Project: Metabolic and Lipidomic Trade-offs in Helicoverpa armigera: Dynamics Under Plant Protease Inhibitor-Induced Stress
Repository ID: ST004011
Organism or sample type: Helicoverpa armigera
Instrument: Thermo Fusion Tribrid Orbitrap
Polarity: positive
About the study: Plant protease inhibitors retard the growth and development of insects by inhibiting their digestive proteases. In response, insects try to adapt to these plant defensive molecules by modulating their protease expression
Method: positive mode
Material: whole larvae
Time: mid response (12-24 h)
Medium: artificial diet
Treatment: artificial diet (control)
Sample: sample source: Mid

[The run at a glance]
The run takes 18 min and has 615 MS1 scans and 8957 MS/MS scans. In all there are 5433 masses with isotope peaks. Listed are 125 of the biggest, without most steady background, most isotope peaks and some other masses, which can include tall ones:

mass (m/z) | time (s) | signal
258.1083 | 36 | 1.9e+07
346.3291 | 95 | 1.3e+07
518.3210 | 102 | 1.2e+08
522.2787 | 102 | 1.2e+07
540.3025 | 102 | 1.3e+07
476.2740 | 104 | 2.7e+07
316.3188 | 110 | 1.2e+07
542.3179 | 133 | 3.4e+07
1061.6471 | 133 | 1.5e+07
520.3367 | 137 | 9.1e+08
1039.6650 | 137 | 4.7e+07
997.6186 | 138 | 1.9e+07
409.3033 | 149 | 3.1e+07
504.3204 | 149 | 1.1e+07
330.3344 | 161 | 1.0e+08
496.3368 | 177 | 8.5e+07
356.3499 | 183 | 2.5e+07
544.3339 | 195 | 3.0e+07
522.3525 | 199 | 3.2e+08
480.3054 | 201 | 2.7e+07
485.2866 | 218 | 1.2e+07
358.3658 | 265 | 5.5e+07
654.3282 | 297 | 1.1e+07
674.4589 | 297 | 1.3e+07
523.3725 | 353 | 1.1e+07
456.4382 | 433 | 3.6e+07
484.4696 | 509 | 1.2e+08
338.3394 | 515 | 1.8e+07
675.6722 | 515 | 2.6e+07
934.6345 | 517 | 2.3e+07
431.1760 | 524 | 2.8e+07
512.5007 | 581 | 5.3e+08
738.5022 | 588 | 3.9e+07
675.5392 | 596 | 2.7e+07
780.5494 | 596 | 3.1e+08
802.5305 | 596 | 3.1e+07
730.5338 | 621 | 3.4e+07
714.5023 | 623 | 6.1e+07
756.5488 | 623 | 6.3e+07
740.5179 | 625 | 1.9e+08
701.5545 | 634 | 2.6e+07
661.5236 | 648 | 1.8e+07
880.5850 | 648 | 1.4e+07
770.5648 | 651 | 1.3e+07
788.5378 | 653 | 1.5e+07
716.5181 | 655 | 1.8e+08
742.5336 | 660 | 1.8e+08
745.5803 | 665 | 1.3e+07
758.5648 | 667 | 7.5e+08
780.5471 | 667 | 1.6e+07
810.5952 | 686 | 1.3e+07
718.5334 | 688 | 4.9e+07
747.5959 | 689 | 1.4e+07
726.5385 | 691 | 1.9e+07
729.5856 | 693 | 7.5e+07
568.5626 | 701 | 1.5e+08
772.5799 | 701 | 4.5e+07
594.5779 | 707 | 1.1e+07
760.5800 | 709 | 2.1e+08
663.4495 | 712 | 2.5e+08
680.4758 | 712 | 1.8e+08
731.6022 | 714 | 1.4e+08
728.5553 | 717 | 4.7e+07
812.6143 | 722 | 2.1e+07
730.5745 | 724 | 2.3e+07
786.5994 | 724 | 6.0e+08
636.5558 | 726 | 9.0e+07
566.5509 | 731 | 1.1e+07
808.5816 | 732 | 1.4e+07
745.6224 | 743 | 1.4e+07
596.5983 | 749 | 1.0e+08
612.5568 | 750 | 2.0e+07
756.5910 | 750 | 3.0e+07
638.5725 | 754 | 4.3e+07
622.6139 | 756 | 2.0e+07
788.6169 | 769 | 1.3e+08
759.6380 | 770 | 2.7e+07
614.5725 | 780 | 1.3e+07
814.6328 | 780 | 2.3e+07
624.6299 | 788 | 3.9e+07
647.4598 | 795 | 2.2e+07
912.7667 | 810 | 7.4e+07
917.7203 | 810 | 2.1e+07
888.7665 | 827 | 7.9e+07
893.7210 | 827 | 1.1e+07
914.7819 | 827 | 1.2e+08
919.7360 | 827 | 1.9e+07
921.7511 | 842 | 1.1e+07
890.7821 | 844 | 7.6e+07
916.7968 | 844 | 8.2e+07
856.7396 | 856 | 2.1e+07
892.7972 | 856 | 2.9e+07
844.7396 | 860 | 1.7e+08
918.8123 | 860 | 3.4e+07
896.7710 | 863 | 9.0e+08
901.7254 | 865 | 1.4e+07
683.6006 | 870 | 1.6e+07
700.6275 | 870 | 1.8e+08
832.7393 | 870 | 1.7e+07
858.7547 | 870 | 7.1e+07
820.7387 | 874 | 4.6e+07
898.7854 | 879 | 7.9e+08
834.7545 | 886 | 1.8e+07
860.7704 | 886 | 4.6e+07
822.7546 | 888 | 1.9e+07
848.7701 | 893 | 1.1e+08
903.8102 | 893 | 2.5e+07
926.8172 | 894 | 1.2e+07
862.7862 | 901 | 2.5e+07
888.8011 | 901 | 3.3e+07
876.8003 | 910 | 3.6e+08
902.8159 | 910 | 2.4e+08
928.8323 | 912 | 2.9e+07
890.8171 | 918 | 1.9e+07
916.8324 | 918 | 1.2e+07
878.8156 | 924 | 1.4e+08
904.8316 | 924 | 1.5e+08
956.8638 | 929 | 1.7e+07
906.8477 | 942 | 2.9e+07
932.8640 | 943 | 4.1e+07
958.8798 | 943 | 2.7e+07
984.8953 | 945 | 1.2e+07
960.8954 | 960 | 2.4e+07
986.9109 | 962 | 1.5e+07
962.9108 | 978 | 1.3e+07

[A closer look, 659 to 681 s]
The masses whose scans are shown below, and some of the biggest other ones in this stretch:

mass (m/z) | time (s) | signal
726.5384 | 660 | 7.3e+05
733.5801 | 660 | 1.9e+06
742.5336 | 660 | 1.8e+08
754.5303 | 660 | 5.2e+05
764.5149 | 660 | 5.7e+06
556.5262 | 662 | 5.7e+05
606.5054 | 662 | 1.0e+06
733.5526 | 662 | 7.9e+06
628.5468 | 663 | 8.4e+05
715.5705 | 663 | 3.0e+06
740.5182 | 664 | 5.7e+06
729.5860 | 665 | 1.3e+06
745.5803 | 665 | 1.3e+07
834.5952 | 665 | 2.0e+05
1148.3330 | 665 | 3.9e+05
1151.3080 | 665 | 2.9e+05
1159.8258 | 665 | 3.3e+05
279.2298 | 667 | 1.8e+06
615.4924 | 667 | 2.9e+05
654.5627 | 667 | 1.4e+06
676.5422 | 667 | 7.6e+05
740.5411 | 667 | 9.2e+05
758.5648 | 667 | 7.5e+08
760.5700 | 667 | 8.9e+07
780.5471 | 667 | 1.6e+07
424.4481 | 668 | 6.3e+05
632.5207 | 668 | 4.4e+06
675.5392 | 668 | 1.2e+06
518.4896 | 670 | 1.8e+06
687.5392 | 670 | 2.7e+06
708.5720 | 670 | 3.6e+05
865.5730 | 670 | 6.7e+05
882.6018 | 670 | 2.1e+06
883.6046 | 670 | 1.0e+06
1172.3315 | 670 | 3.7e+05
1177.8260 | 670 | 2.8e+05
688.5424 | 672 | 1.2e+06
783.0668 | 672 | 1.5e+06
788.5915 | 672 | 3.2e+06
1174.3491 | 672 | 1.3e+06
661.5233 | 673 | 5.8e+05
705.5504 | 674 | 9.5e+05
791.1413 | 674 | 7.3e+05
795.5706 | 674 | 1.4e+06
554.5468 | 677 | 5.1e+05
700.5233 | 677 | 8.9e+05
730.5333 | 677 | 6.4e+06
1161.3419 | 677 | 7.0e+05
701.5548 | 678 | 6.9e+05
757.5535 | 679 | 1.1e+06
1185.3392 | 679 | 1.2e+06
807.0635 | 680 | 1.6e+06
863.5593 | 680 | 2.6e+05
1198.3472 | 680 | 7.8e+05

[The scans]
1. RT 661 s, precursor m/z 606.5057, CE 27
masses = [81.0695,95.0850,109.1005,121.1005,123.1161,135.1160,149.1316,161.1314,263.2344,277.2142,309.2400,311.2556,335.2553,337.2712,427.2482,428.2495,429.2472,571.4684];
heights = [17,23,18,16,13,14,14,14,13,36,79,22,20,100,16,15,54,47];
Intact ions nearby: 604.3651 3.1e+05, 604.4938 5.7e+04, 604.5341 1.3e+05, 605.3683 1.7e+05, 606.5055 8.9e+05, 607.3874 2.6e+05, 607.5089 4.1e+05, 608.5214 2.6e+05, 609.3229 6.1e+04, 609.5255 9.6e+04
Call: diacylglycerol; DG 16:2_18:2; C37H64O5; [M+NH4]+.
Assigned peaks: 571.4684 = C37H63O4+ (H2O + NH3 lost) | 337.2712 = C21H37O3+ | 335.2553 = C21H35O3+ | 311.2556 = C19H35O3+ | 309.2400 = C19H33O3+ | 277.2142 = C18H29O2+ | 263.2344 = C18H31O+ | 161.1314 = C12H17+ | 149.1316 = C11H17+ | 135.1160 = C10H15+ | 123.1161 = C9H15+ | 121.1005 = C9H13+ | 109.1005 = C8H13+ | 95.0850 = C7H11+ | 81.0695 = C6H9+

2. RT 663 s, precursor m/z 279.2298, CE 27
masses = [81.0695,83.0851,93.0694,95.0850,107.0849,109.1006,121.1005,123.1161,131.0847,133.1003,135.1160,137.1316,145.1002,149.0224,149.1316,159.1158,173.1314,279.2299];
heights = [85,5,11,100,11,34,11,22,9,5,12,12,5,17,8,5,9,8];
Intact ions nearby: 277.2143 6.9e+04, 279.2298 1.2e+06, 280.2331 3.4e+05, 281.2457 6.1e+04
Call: Lipid FA 18:3 (C18H30O2, [M+H]+), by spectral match.
Assigned peaks: 279.2299 = C18H31O2+ (precursor) | 149.1316 = C11H17+ | 145.1002 = C11H13+ | 137.1316 = C10H17+ | 135.1160 = C10H15+ | 133.1003 = C10H13+ | 131.0847 = C10H11+ | 123.1161 = C9H15+ | 121.1005 = C9H13+ | 109.1006 = C8H13+ | 107.0849 = C8H11+ | 95.0850 = C7H11+ | 93.0694 = C7H9+ | 83.0851 = C6H11+ | 81.0695 = C6H9+

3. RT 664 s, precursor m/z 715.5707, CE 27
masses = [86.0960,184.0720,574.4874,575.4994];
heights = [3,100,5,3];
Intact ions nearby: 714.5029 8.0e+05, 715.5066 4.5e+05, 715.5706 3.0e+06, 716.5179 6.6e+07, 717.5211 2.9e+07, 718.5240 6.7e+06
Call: [M+H]+ of SM 35:2;O2, C40H79N2O6P (rule-based lipid annotation). Only the total of carbons and double bonds is known.
Assigned peaks: 184.0720 = C5H15NO4P+

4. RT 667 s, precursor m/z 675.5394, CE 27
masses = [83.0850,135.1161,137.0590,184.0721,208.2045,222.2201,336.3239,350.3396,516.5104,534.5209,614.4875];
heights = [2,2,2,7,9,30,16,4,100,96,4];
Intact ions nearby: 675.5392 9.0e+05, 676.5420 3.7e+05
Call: Composition C37H76N2O6P+; not identified further. Likely class: Organic phosphoric acids and derivatives.
Assigned peaks: 614.4875 = C35H69NO5P+ (C2H7NO lost) | 534.5209 = C35H68NO2+ | 516.5104 = C35H66NO+ | 350.3396 = C23H44NO+ | 336.3239 = C22H42NO+ | 222.2201 = C15H28N+ | 208.2045 = C14H26N+ | 184.0721 = C5H15NO4P+

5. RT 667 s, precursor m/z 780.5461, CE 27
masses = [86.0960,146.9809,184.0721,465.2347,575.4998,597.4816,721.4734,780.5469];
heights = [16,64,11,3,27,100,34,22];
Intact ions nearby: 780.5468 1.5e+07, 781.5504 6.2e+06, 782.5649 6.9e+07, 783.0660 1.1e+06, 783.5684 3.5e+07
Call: Ion C42H80NNaO8P+, likely [M+Na]+ of C42H80NO8P; structure open. Likely class: Glycerophospholipids.
Assigned peaks: 780.5469 = C42H80NNaO8P+ (precursor) | 721.4734 = C39H71NaO8P+ (C3H9N lost) | 146.9809 = C2H5NaO4P+ | 86.0960 = C5H12N+

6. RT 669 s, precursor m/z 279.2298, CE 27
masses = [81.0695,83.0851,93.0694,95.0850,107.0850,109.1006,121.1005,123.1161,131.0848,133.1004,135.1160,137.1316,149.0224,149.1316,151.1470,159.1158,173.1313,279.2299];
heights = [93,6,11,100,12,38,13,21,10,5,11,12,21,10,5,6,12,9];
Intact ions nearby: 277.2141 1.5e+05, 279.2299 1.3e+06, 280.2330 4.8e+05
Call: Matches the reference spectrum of FA 18:3: C18H30O2, ion [M+H]+. The chain is known only by its carbons and double bonds. Class: fatty acid.
Assigned peaks: 279.2299 = C18H31O2+ (precursor) | 151.1470 = C11H19+ | 149.1316 = C11H17+ | 137.1316 = C10H17+ | 135.1160 = C10H15+ | 133.1004 = C10H13+ | 131.0848 = C10H11+ | 123.1161 = C9H15+ | 121.1005 = C9H13+ | 109.1006 = C8H13+ | 107.0850 = C8H11+ | 95.0850 = C7H11+ | 93.0694 = C7H9+ | 83.0851 = C6H11+ | 81.0695 = C6H9+

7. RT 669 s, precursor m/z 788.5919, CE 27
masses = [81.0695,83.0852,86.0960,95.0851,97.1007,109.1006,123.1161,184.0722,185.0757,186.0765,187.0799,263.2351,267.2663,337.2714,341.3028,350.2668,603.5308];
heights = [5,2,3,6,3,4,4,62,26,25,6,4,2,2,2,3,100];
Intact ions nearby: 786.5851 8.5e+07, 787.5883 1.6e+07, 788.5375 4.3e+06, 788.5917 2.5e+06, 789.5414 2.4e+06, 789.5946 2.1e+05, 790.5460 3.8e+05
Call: Tentative composition C42H83N3O8P+. This ion alone may not settle the call. The spectrum may be mixed.
Assigned peaks: 109.1006 = C8H13+ | 95.0851 = C7H11+ | 81.0695 = C6H9+

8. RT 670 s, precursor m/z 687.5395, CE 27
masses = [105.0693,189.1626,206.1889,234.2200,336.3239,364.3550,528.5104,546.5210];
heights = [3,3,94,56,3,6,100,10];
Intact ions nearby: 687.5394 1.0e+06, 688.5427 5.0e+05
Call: Probably PE-Cer 36:2;O2, C38H75N2O6P, as [M+H]+.
Assigned peaks: 546.5210 = C36H68NO2+ | 528.5104 = C36H66NO+ | 364.3550 = C24H46NO+ | 234.2200 = C16H28N+ | 206.1889 = C14H24N+

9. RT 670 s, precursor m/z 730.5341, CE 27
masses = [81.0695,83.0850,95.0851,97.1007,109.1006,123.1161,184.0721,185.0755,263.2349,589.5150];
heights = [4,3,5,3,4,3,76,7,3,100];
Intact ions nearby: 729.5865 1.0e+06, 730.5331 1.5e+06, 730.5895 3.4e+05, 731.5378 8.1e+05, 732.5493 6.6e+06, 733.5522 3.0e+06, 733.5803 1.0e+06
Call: Composition C40H77NO8P+; not identified further. Likely class: Glycerophospholipids.
Assigned peaks: 589.5150 = C38H69O4+ | 184.0721 = C5H15NO4P+ | 109.1006 = C8H13+ | 95.0851 = C7H11+ | 81.0695 = C6H9+

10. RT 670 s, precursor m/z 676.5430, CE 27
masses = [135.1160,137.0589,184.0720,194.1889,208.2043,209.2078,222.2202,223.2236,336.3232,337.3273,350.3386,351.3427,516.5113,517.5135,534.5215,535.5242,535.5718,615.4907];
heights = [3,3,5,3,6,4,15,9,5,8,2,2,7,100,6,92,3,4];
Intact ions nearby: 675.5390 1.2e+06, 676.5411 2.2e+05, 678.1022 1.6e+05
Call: Lipid PE-Cer 35:1;O2 (C37H75N2O6P, [M+H]+); chains and positions are not fixed. The selected precursor is its M+1 isotope peak.

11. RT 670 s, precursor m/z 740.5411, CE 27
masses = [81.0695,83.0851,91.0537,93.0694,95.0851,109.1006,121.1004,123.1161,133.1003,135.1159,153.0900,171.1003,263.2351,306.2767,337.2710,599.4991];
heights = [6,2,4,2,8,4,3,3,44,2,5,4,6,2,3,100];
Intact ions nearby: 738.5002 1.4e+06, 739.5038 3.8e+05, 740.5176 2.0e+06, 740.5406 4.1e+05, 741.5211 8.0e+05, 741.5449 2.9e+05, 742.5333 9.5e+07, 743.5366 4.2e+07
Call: Ranked ion formulas (unconfirmed): C38H79NO10P+ 0.19. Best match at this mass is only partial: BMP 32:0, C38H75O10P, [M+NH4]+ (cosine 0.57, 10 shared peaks). The spectrum may be mixed.

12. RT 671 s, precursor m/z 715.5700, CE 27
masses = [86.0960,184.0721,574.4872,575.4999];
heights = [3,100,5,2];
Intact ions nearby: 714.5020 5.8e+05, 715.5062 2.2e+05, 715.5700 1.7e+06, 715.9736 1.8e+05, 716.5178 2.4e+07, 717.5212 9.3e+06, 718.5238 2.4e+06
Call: Lipid: SM 35:2;O2 (C40H79N2O6P, [M+H]+).
Assigned peaks: 184.0721 = C5H15NO4P+

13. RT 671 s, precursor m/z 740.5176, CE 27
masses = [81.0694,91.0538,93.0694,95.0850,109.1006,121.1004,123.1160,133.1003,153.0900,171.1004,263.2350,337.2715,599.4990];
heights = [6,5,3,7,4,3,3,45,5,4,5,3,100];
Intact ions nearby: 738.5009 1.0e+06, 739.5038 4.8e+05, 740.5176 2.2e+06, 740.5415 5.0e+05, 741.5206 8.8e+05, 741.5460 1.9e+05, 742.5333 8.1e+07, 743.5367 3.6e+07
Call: phosphatidylethanolamine; PE 36:4; C41H74NO8P; [M+H]+.
Assigned peaks: 599.4990 = C39H67O4+ | 263.2350 = C18H31O+ | 153.0900 = C9H13O2+ | 133.1003 = C10H13+ | 95.0850 = C7H11+ | 91.0538 = C7H7+ | 81.0694 = C6H9+

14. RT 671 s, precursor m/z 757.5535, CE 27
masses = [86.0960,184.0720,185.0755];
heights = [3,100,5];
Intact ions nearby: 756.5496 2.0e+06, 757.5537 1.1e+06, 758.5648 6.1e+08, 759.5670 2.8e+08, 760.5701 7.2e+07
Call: Probably PC 34:3, C42H78NO8P, as [M+H]+. The selected precursor is its M+1 isotope peak.

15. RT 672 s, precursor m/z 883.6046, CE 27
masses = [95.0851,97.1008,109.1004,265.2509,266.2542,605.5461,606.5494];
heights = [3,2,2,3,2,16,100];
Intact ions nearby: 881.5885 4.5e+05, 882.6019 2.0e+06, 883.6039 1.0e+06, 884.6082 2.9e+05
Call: Composition C45H89NO13P+; not identified further. Likely class: Glycerophospholipids. The selected precursor is its M+1 isotope peak.

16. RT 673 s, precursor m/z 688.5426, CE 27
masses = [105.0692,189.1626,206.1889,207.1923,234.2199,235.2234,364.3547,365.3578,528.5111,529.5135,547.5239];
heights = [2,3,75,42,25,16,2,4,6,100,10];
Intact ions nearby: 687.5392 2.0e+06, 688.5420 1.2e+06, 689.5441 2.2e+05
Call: Composition C38H76N2O6P+; not identified further. The selected precursor is its M+1 isotope peak.

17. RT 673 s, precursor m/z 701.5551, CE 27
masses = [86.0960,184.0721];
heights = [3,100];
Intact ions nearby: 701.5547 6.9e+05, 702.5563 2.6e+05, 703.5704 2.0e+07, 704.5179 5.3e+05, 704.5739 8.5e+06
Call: Ion C39H78N2O6P+, likely [M+H]+ of C39H77N2O6P; structure open. Likely class: Sphingolipids.
Assigned peaks: 184.0721 = C5H15NO4P+

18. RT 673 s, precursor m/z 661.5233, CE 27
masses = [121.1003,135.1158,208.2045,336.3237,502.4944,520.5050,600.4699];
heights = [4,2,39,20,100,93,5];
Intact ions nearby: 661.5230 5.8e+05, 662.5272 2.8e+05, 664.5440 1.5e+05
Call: Level 3: C36H73N2O6P | [M+H]+ | PE-Cer 14:1;O2/20:0 or isomer. Double-bond positions are not determined.
Assigned peaks: 600.4699 = C34H67NO5P+ (C2H7NO lost) | 520.5050 = C34H66NO2+ | 502.4944 = C34H64NO+ | 135.1158 = C10H15+ | 121.1003 = C9H13+

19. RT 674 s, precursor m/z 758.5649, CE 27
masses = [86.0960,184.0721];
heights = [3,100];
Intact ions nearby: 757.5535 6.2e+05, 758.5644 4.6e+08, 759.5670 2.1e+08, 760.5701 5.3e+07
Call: Appears at about the same time as scan 5, and together they fit one molecule, C42H80NO8P, as [M+Na]+ there and [M+H]+ here. Lipid PC 34:2 (C42H80NO8P, [M+H]+); chains and positions are not fixed.
Assigned peaks: 184.0721 = C5H15NO4P+

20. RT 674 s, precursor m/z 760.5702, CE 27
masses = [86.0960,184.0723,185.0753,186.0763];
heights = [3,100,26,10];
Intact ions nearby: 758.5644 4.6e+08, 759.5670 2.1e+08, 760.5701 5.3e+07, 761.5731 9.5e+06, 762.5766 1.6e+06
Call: A weak lead: PC 34:2, C42H80NO8P, [M+H]+. The selected precursor is its M+2 isotope peak.

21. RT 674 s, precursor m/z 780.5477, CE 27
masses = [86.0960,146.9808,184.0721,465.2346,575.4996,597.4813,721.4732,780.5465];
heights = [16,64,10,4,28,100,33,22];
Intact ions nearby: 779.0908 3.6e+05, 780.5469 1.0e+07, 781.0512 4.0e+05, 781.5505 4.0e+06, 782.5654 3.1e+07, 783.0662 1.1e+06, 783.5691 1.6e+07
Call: Appears at about the same time as scan 19, and together they fit one molecule, C42H80NO8P, as [M+H]+ there and [M+Na]+ here. So this ion is probably C42H80NNaO8P+.
Assigned peaks: 780.5465 = C42H80NNaO8P+ (precursor) | 721.4732 = C39H71NaO8P+ (C3H9N lost) | 146.9808 = C2H5NaO4P+ | 86.0960 = C5H12N+

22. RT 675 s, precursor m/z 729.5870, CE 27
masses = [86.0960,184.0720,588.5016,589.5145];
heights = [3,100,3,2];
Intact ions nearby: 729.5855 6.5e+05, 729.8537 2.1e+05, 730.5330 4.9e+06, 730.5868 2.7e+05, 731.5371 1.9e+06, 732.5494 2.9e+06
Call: Fragments are those of a sphingomyelin. Mass fits SM 36:2;O2, C41H81N2O6P, as [M+H]+.
Assigned peaks: 184.0720 = C5H15NO4P+

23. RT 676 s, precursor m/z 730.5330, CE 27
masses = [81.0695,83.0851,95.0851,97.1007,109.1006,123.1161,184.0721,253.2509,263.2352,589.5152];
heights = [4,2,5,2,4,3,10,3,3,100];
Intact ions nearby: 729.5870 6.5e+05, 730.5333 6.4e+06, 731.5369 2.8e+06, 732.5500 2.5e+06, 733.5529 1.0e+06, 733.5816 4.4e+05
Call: Composition C40H77NO8P+; not identified further. Likely class: Glycerophospholipids.
Assigned peaks: 589.5152 = C38H69O4+ | 184.0721 = C5H15NO4P+ | 109.1006 = C8H13+ | 95.0851 = C7H11+ | 81.0695 = C6H9+

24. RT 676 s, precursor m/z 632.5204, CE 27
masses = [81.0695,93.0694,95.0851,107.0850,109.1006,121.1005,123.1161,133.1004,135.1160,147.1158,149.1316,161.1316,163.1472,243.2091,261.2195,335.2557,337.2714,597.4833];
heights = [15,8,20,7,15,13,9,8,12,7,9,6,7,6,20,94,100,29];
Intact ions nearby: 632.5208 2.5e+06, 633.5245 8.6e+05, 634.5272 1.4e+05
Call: Fragments are those of a diacylglycerol. Mass fits DG 18:2_18:3, C39H66O5, as [M+NH4]+. Chain lengths come from the fragments; sn-positions and double-bond positions are open.
Assigned peaks: 597.4833 = C39H65O4+ (H2O + NH3 lost) | 337.2714 = C21H37O3+ | 335.2557 = C21H35O3+ | 261.2195 = C18H29O+ | 243.2091 = C18H27+ | 163.1472 = C12H19+ | 161.1316 = C12H17+ | 149.1316 = C11H17+ | 147.1158 = C11H15+ | 135.1160 = C10H15+ | 133.1004 = C10H13+ | 123.1161 = C9H15+ | 121.1005 = C9H13+ | 109.1006 = C8H13+ | 107.0850 = C8H11+ | 95.0851 = C7H11+ | 93.0694 = C7H9+ | 81.0695 = C6H9+

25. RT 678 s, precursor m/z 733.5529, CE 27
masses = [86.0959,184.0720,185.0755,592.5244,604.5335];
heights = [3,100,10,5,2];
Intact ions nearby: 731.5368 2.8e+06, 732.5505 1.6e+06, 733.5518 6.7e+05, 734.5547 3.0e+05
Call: Tentative composition C39H78N2O8P+.
Assigned peaks: 592.5244 = C37H70NO4+ | 184.0720 = C5H15NO4P+

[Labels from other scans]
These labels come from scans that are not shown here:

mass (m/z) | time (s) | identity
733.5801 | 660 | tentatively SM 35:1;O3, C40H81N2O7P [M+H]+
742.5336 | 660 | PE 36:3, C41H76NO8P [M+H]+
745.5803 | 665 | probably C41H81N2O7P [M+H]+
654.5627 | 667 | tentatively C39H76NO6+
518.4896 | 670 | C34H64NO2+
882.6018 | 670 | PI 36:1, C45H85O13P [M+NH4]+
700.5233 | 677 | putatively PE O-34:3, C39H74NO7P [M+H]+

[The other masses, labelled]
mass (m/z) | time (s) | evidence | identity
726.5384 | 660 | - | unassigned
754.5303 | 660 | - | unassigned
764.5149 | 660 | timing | probably [M+Na]+ of the molecule that gives 742.5336 (PE 36:3)
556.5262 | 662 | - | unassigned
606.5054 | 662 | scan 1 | DG 16:2_18:2, C37H64O5 [M+NH4]+
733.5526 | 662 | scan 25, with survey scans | probably an isotope peak of 732.5491, and not the ion that its scan alone suggests
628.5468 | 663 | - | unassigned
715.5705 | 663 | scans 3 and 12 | SM 35:2;O2, C40H79N2O6P [M+H]+
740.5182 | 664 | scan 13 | PE 36:4, C41H74NO8P [M+H]+
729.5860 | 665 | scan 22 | SM 36:2;O2, C41H81N2O6P [M+H]+
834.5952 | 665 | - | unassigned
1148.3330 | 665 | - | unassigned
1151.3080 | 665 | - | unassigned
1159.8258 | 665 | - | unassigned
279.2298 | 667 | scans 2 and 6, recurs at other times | putatively FA 18:3, C18H30O2 [M+H]+ (perhaps background, or a peak's tail)
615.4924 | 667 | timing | probably [M+H]+ of the molecule that gives 632.5207 (DG 18:2_18:3)
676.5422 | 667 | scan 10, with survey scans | probably an isotope peak of 675.5392
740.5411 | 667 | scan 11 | unassigned
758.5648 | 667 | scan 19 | PC 34:2, C42H80NO8P [M+H]+
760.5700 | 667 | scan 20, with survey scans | probably an isotope peak of 758.5648
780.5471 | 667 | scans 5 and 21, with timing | probably [M+Na]+ of the molecule that gives 758.5648 (PC 34:2)
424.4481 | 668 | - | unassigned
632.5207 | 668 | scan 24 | DG 18:2_18:3, C39H66O5 [M+NH4]+
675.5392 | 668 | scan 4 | C37H76N2O6P+
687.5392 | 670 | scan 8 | likely PE-Cer 36:2;O2, C38H75N2O6P [M+H]+
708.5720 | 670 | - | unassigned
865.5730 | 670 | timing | probably [M+H]+ of the molecule that gives 882.6018 (PI 36:1)
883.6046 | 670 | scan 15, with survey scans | probably an isotope peak of 882.6018
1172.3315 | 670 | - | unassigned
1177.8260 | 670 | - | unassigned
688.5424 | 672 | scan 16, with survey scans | probably an isotope peak of 687.5392
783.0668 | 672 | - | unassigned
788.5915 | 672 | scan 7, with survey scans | probably an isotope peak of 784.5803, and not the ion that its scan alone suggests
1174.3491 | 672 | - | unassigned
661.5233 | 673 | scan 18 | tentatively PE-Cer 14:1;O2/20:0 or an isomer, C36H73N2O6P [M+H]+
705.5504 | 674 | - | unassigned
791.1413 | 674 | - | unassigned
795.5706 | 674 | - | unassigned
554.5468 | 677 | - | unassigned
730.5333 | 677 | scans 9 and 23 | C40H77NO8P+
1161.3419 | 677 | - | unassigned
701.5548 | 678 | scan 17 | probably C39H77N2O6P [M+H]+
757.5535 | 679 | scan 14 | perhaps an isotope peak of C42H79NO8P+
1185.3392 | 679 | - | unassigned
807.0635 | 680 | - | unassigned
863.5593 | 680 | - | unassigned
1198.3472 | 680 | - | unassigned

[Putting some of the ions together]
- At 660 s, 2 masses probably come from one molecule, PE 36:3 (C41H76NO8P): 742.5336 [M+H]+ and 764.5149 [M+Na]+.
- At 667 s, 2 masses probably come from one molecule, PC 34:2 (C42H80NO8P): 758.5648 [M+H]+ and 780.5471 [M+Na]+.
- At 668 s, 2 masses probably come from one molecule, DG 18:2_18:3 (C39H66O5): 632.5207 [M+NH4]+ and 615.4924 [M+H]+.
- At 670 s, 2 masses probably come from one molecule, PI 36:1 (C45H85O13P): 882.6018 [M+NH4]+ and 865.5730 [M+H]+.